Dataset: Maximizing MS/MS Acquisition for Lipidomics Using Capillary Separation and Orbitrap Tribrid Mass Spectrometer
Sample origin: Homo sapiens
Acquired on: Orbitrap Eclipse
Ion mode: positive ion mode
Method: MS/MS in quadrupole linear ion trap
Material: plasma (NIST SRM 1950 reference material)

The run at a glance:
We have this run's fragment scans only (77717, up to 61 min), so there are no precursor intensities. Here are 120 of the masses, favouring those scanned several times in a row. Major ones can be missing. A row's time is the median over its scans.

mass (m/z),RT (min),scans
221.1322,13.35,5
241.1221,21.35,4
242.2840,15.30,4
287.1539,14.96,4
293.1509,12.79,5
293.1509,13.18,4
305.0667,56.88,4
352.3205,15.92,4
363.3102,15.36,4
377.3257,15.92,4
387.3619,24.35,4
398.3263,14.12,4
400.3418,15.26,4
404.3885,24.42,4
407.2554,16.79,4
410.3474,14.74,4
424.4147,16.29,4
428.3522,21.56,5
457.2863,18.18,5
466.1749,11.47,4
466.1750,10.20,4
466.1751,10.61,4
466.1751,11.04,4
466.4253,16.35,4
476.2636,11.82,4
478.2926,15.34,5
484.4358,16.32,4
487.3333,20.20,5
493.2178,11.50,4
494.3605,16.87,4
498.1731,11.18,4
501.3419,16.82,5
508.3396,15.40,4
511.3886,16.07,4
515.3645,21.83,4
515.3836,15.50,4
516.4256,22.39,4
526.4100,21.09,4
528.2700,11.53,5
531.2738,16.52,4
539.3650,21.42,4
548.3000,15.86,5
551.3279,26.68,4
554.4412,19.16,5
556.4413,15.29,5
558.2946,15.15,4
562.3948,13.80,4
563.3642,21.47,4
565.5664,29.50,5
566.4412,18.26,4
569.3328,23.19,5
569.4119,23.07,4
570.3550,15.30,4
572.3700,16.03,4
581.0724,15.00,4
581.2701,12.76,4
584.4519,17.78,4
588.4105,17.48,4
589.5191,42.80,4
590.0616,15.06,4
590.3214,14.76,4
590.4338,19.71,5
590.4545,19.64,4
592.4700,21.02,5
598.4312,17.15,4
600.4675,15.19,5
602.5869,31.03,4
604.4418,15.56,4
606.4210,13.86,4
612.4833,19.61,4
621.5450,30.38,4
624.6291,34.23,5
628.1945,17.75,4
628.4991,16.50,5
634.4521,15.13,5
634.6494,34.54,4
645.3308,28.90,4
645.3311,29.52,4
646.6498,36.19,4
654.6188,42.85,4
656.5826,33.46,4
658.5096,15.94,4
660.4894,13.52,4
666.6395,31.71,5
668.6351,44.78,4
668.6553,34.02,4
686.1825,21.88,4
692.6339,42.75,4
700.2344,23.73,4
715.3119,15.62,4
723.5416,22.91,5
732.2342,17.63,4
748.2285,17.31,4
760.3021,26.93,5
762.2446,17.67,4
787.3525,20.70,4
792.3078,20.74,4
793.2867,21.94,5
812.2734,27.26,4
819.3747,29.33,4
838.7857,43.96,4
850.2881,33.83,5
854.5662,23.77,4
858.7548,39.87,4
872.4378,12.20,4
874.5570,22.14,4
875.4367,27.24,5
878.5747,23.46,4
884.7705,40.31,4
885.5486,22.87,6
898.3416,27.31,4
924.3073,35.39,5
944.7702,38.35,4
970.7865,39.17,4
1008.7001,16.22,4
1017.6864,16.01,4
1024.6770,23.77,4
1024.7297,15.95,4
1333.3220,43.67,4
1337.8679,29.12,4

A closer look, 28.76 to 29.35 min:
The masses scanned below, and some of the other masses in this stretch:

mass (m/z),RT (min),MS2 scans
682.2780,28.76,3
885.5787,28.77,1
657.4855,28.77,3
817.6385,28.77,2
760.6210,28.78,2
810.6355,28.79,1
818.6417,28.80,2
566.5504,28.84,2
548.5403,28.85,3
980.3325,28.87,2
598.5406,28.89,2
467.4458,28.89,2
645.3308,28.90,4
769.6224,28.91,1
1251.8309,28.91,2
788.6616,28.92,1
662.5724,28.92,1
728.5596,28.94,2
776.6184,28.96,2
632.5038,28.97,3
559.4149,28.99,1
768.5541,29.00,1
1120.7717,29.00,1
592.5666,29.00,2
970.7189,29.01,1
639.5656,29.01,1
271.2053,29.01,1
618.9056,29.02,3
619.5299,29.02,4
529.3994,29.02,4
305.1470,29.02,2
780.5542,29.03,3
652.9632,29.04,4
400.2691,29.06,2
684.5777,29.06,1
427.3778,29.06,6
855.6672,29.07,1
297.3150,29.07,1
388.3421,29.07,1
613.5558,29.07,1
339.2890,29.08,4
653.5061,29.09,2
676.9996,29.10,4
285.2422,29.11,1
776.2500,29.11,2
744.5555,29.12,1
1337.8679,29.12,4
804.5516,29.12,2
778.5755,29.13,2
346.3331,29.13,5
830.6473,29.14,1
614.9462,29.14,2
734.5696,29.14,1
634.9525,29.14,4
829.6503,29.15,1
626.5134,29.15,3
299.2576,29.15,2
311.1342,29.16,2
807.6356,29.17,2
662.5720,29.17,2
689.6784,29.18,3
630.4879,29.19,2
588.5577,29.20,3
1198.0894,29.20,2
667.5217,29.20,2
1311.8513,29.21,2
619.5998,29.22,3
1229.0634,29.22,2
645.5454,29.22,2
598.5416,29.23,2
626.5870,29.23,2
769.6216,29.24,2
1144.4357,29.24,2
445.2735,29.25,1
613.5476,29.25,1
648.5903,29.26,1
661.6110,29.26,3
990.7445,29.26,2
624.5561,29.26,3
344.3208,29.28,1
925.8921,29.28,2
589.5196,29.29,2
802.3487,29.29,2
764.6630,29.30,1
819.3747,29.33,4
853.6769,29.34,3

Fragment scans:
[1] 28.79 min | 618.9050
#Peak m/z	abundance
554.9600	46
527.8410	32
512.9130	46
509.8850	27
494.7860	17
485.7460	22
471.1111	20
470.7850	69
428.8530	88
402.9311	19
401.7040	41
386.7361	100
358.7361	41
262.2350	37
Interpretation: Reads as inorganic or metal-containing ion. Confidence 0.65.

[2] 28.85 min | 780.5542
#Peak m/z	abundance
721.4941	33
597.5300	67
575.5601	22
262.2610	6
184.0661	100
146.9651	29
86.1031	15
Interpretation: Tentative composition C44H79NO8P+. A better scan would help confirm this.

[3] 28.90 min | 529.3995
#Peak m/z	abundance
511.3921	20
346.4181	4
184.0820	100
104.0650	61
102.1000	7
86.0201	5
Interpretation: Tentative composition C32H53N2O4+. Some main peaks are unassigned, so the spectrum may be mixed.

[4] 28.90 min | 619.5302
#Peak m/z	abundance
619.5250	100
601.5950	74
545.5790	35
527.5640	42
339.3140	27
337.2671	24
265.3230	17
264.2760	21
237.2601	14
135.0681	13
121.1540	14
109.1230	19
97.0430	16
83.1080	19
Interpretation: Tentative composition C39H71O5+. Some main peaks are unassigned, so the spectrum may be mixed.

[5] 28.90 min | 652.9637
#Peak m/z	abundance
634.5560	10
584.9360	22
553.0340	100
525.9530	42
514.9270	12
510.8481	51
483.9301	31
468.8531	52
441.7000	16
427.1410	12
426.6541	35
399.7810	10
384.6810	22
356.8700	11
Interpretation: Reads as inorganic or metal-containing ion. Confidence 0.65.

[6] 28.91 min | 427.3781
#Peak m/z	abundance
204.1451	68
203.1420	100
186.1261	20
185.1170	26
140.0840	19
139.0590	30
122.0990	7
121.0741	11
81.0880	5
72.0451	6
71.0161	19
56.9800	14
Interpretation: Tentative composition C26H51O4+.

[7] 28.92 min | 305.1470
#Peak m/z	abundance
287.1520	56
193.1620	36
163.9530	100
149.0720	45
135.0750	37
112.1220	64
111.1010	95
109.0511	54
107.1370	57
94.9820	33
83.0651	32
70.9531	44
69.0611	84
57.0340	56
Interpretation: Tentative composition C14H22N2NaO4+. Another ion of the same compound would help confirm this. Some main peaks are unassigned, so the spectrum may be mixed.

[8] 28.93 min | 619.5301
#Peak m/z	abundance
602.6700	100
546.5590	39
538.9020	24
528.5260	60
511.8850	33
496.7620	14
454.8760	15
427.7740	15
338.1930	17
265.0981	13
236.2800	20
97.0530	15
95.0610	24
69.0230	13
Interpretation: Tentative composition C39H71O5+. Another ion of the same compound would help confirm this. Some main peaks are unassigned, so the spectrum may be mixed.

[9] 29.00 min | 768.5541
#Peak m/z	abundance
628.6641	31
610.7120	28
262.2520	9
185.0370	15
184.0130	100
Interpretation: Probably PC 33:1, C41H80NO8P, as [M+Na]+. Another ion of the same compound would help confirm this. Confidence 0.76.
Fragment ions: m/z 184.0130 C5H8NNaO3P+ | m/z 262.2520 C18H32N+

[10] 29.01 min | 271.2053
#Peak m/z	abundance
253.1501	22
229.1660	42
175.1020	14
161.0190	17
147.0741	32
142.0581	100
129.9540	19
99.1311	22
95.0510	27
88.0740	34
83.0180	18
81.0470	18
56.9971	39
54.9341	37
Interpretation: No confident formula. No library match.

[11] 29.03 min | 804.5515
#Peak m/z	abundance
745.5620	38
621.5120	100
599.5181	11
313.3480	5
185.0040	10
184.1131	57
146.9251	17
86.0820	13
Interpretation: Composition C44H80NNaO8P+; not identified further. A better scan would help confirm this.

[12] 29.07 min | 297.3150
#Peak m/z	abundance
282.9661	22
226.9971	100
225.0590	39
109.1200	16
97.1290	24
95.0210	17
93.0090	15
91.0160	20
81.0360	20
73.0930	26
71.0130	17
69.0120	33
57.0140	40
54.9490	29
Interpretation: No confident formula. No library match.

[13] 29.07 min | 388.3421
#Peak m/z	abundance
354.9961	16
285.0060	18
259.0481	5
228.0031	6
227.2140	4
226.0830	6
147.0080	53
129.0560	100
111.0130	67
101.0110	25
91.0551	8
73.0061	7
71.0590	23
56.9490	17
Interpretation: Tentative composition C22H46NO4+.

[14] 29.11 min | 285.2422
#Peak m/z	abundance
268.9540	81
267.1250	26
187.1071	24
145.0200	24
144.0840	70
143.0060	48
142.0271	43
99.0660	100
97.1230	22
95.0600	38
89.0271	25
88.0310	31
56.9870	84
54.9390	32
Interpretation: No confident formula. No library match.

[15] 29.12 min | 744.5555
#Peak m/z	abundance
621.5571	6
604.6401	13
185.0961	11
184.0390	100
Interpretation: Formula candidates: C48H74NO5+ 0.30. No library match.

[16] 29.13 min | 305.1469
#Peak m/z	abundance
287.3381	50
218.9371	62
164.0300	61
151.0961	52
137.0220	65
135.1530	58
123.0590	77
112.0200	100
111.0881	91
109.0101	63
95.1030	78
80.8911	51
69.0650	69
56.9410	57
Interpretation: No confident formula. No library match.

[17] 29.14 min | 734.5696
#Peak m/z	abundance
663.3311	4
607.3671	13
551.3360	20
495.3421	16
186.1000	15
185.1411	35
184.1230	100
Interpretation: Tentative composition C40H81NO8P+. Another ion of the same compound would help confirm this.

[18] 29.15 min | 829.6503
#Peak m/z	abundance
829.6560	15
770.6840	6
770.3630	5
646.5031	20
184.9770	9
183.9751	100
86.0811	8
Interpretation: Tentative composition C47H91NO8P+. What was isolated is the M+1 isotope of that ion.

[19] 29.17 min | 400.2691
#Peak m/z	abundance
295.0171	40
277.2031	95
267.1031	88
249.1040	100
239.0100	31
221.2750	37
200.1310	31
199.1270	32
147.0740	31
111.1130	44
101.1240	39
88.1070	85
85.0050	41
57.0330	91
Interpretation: No confident formula. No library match.

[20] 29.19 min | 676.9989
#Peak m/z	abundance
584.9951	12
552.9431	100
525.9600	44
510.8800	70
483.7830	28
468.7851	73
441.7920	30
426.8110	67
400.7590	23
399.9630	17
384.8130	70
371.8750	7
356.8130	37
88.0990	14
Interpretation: Reads as inorganic or metal-containing ion. Confidence 0.65.

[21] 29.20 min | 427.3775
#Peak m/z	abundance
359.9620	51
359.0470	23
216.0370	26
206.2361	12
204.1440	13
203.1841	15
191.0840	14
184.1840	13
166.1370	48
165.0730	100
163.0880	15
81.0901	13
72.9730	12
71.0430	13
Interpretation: Tentative composition C26H51O4+. A better scan would help confirm this. Some main peaks are unassigned, so the spectrum may be mixed.

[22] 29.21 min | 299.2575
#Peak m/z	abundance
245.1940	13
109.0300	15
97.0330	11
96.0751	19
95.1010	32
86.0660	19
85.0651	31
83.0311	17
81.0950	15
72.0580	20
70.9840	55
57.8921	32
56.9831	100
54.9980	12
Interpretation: Tentative composition C18H35O3+. A better scan would help confirm this. Some main peaks are unassigned, so the spectrum may be mixed.

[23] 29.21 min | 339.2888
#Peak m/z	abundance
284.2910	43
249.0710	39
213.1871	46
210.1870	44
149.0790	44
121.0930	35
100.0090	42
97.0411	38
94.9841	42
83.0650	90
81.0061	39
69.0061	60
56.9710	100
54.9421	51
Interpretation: Tentative composition C21H39O3+. Possibly formed in the source. Some main peaks are unassigned, so the spectrum may be mixed.

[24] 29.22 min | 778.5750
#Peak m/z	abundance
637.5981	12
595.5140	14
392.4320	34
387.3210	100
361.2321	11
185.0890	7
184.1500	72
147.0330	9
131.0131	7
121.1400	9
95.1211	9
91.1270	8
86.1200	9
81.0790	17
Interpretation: Tentative composition C45H81NO7P+. A better scan would help confirm this.

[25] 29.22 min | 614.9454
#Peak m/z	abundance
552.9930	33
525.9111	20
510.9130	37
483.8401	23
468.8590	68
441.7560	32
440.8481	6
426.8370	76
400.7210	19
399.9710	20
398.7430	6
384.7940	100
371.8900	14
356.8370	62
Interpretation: Reads as inorganic or metal-containing ion. Confidence 0.65.

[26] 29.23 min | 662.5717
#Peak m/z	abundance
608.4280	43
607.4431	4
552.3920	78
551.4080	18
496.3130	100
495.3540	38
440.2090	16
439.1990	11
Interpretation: Composition C41H76NO5+; not identified further. A better scan would help confirm this. Some main peaks are unassigned, so the spectrum may be mixed.

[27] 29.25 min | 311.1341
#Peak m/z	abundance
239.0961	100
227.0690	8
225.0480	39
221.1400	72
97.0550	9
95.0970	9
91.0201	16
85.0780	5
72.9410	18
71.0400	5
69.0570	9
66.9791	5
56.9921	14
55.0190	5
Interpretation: Reads as siloxane background ion. A better scan would help confirm this. Confidence 0.93.

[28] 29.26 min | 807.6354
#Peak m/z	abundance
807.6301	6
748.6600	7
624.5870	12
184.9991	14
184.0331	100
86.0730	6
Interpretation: Tentative composition C45H89N2NaO6P+. A better scan would help confirm this.

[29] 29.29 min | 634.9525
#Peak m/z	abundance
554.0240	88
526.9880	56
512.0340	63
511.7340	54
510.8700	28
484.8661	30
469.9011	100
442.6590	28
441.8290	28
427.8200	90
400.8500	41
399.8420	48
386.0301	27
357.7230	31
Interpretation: Reads as inorganic or metal-containing ion. Confidence 0.65.

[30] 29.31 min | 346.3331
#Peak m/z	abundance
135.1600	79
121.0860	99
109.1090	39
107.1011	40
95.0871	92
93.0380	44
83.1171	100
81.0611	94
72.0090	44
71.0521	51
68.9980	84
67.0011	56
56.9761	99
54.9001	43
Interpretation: No confident formula. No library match.

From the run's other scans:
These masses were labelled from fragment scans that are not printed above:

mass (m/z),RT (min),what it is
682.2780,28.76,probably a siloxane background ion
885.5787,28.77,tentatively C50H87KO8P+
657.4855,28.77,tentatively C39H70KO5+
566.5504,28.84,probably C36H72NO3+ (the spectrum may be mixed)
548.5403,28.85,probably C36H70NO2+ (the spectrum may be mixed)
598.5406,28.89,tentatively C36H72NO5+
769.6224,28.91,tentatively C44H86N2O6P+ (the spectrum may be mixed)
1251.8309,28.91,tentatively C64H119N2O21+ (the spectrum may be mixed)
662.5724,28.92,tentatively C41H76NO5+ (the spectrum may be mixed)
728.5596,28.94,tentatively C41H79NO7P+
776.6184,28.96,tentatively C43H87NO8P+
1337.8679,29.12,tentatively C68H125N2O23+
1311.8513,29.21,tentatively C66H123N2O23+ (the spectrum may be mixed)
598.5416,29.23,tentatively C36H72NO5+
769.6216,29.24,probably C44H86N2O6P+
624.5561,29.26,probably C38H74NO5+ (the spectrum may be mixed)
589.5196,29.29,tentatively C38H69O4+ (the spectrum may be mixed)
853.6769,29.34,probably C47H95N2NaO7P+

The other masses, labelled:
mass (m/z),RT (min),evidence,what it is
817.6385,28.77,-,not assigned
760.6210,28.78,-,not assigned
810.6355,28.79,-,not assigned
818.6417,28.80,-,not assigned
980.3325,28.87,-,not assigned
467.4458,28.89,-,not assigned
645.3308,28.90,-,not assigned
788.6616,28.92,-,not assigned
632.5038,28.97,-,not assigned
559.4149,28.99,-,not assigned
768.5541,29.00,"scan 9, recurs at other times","likely PC 33:1, C41H80NO8P [M+Na]+ (perhaps background, or a peak's tail)"
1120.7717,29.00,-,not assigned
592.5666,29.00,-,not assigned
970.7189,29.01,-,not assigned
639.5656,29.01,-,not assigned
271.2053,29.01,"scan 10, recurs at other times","not assigned (perhaps background, or a peak's tail)"
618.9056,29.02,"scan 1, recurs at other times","probably an inorganic or metal-containing ion (perhaps background, or a peak's tail)"
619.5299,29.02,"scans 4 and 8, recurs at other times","tentatively C39H71O5+ (the spectrum may be mixed) (perhaps background, or a peak's tail)"
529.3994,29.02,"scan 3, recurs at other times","tentatively C32H53N2O4+ (the spectrum may be mixed) (perhaps background, or a peak's tail)"
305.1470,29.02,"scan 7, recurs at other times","tentatively C14H22N2NaO4+ (the spectrum may be mixed) (perhaps background, or a peak's tail)"
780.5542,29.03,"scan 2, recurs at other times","tentatively C44H79NO8P+ (perhaps background, or a peak's tail)"
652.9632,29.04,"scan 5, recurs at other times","probably an inorganic or metal-containing ion (perhaps background, or a peak's tail)"
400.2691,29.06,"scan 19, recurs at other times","not assigned (perhaps background, or a peak's tail)"
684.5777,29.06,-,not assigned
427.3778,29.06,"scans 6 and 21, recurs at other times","tentatively C26H51O4+ (perhaps background, or a peak's tail)"
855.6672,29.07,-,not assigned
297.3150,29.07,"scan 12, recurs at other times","not assigned (perhaps background, or a peak's tail)"
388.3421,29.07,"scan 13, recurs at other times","tentatively C22H46NO4+ (perhaps background, or a peak's tail)"
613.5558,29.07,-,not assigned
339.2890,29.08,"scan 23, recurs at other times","tentatively C21H39O3+ (the spectrum may be mixed) (perhaps background, or a peak's tail)"
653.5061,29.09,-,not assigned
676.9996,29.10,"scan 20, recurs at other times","probably an inorganic or metal-containing ion (perhaps background, or a peak's tail)"
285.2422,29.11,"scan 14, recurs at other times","not assigned (perhaps background, or a peak's tail)"
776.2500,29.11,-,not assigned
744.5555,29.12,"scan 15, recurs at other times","not assigned (perhaps background, or a peak's tail)"
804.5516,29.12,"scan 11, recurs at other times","probably C44H80NNaO8P+ (perhaps background, or a peak's tail)"
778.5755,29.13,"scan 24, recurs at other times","tentatively C45H81NO7P+ (perhaps background, or a peak's tail)"
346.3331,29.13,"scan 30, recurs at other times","not assigned (perhaps background, or a peak's tail)"
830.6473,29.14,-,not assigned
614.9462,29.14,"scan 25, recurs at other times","probably an inorganic or metal-containing ion (perhaps background, or a peak's tail)"
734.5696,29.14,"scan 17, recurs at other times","tentatively C40H81NO8P+ (perhaps background, or a peak's tail)"
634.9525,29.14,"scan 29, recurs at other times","probably an inorganic or metal-containing ion (perhaps background, or a peak's tail)"
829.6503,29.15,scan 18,perhaps an isotope peak of C47H91NO8P+
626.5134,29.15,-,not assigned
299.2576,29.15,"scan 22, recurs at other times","tentatively C18H35O3+ (the spectrum may be mixed) (perhaps background, or a peak's tail)"
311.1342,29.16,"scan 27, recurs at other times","probably a siloxane background ion (perhaps background, or a peak's tail)"
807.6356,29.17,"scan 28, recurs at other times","tentatively C45H89N2NaO6P+ (perhaps background, or a peak's tail)"
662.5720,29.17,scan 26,probably C41H76NO5+ (the spectrum may be mixed)
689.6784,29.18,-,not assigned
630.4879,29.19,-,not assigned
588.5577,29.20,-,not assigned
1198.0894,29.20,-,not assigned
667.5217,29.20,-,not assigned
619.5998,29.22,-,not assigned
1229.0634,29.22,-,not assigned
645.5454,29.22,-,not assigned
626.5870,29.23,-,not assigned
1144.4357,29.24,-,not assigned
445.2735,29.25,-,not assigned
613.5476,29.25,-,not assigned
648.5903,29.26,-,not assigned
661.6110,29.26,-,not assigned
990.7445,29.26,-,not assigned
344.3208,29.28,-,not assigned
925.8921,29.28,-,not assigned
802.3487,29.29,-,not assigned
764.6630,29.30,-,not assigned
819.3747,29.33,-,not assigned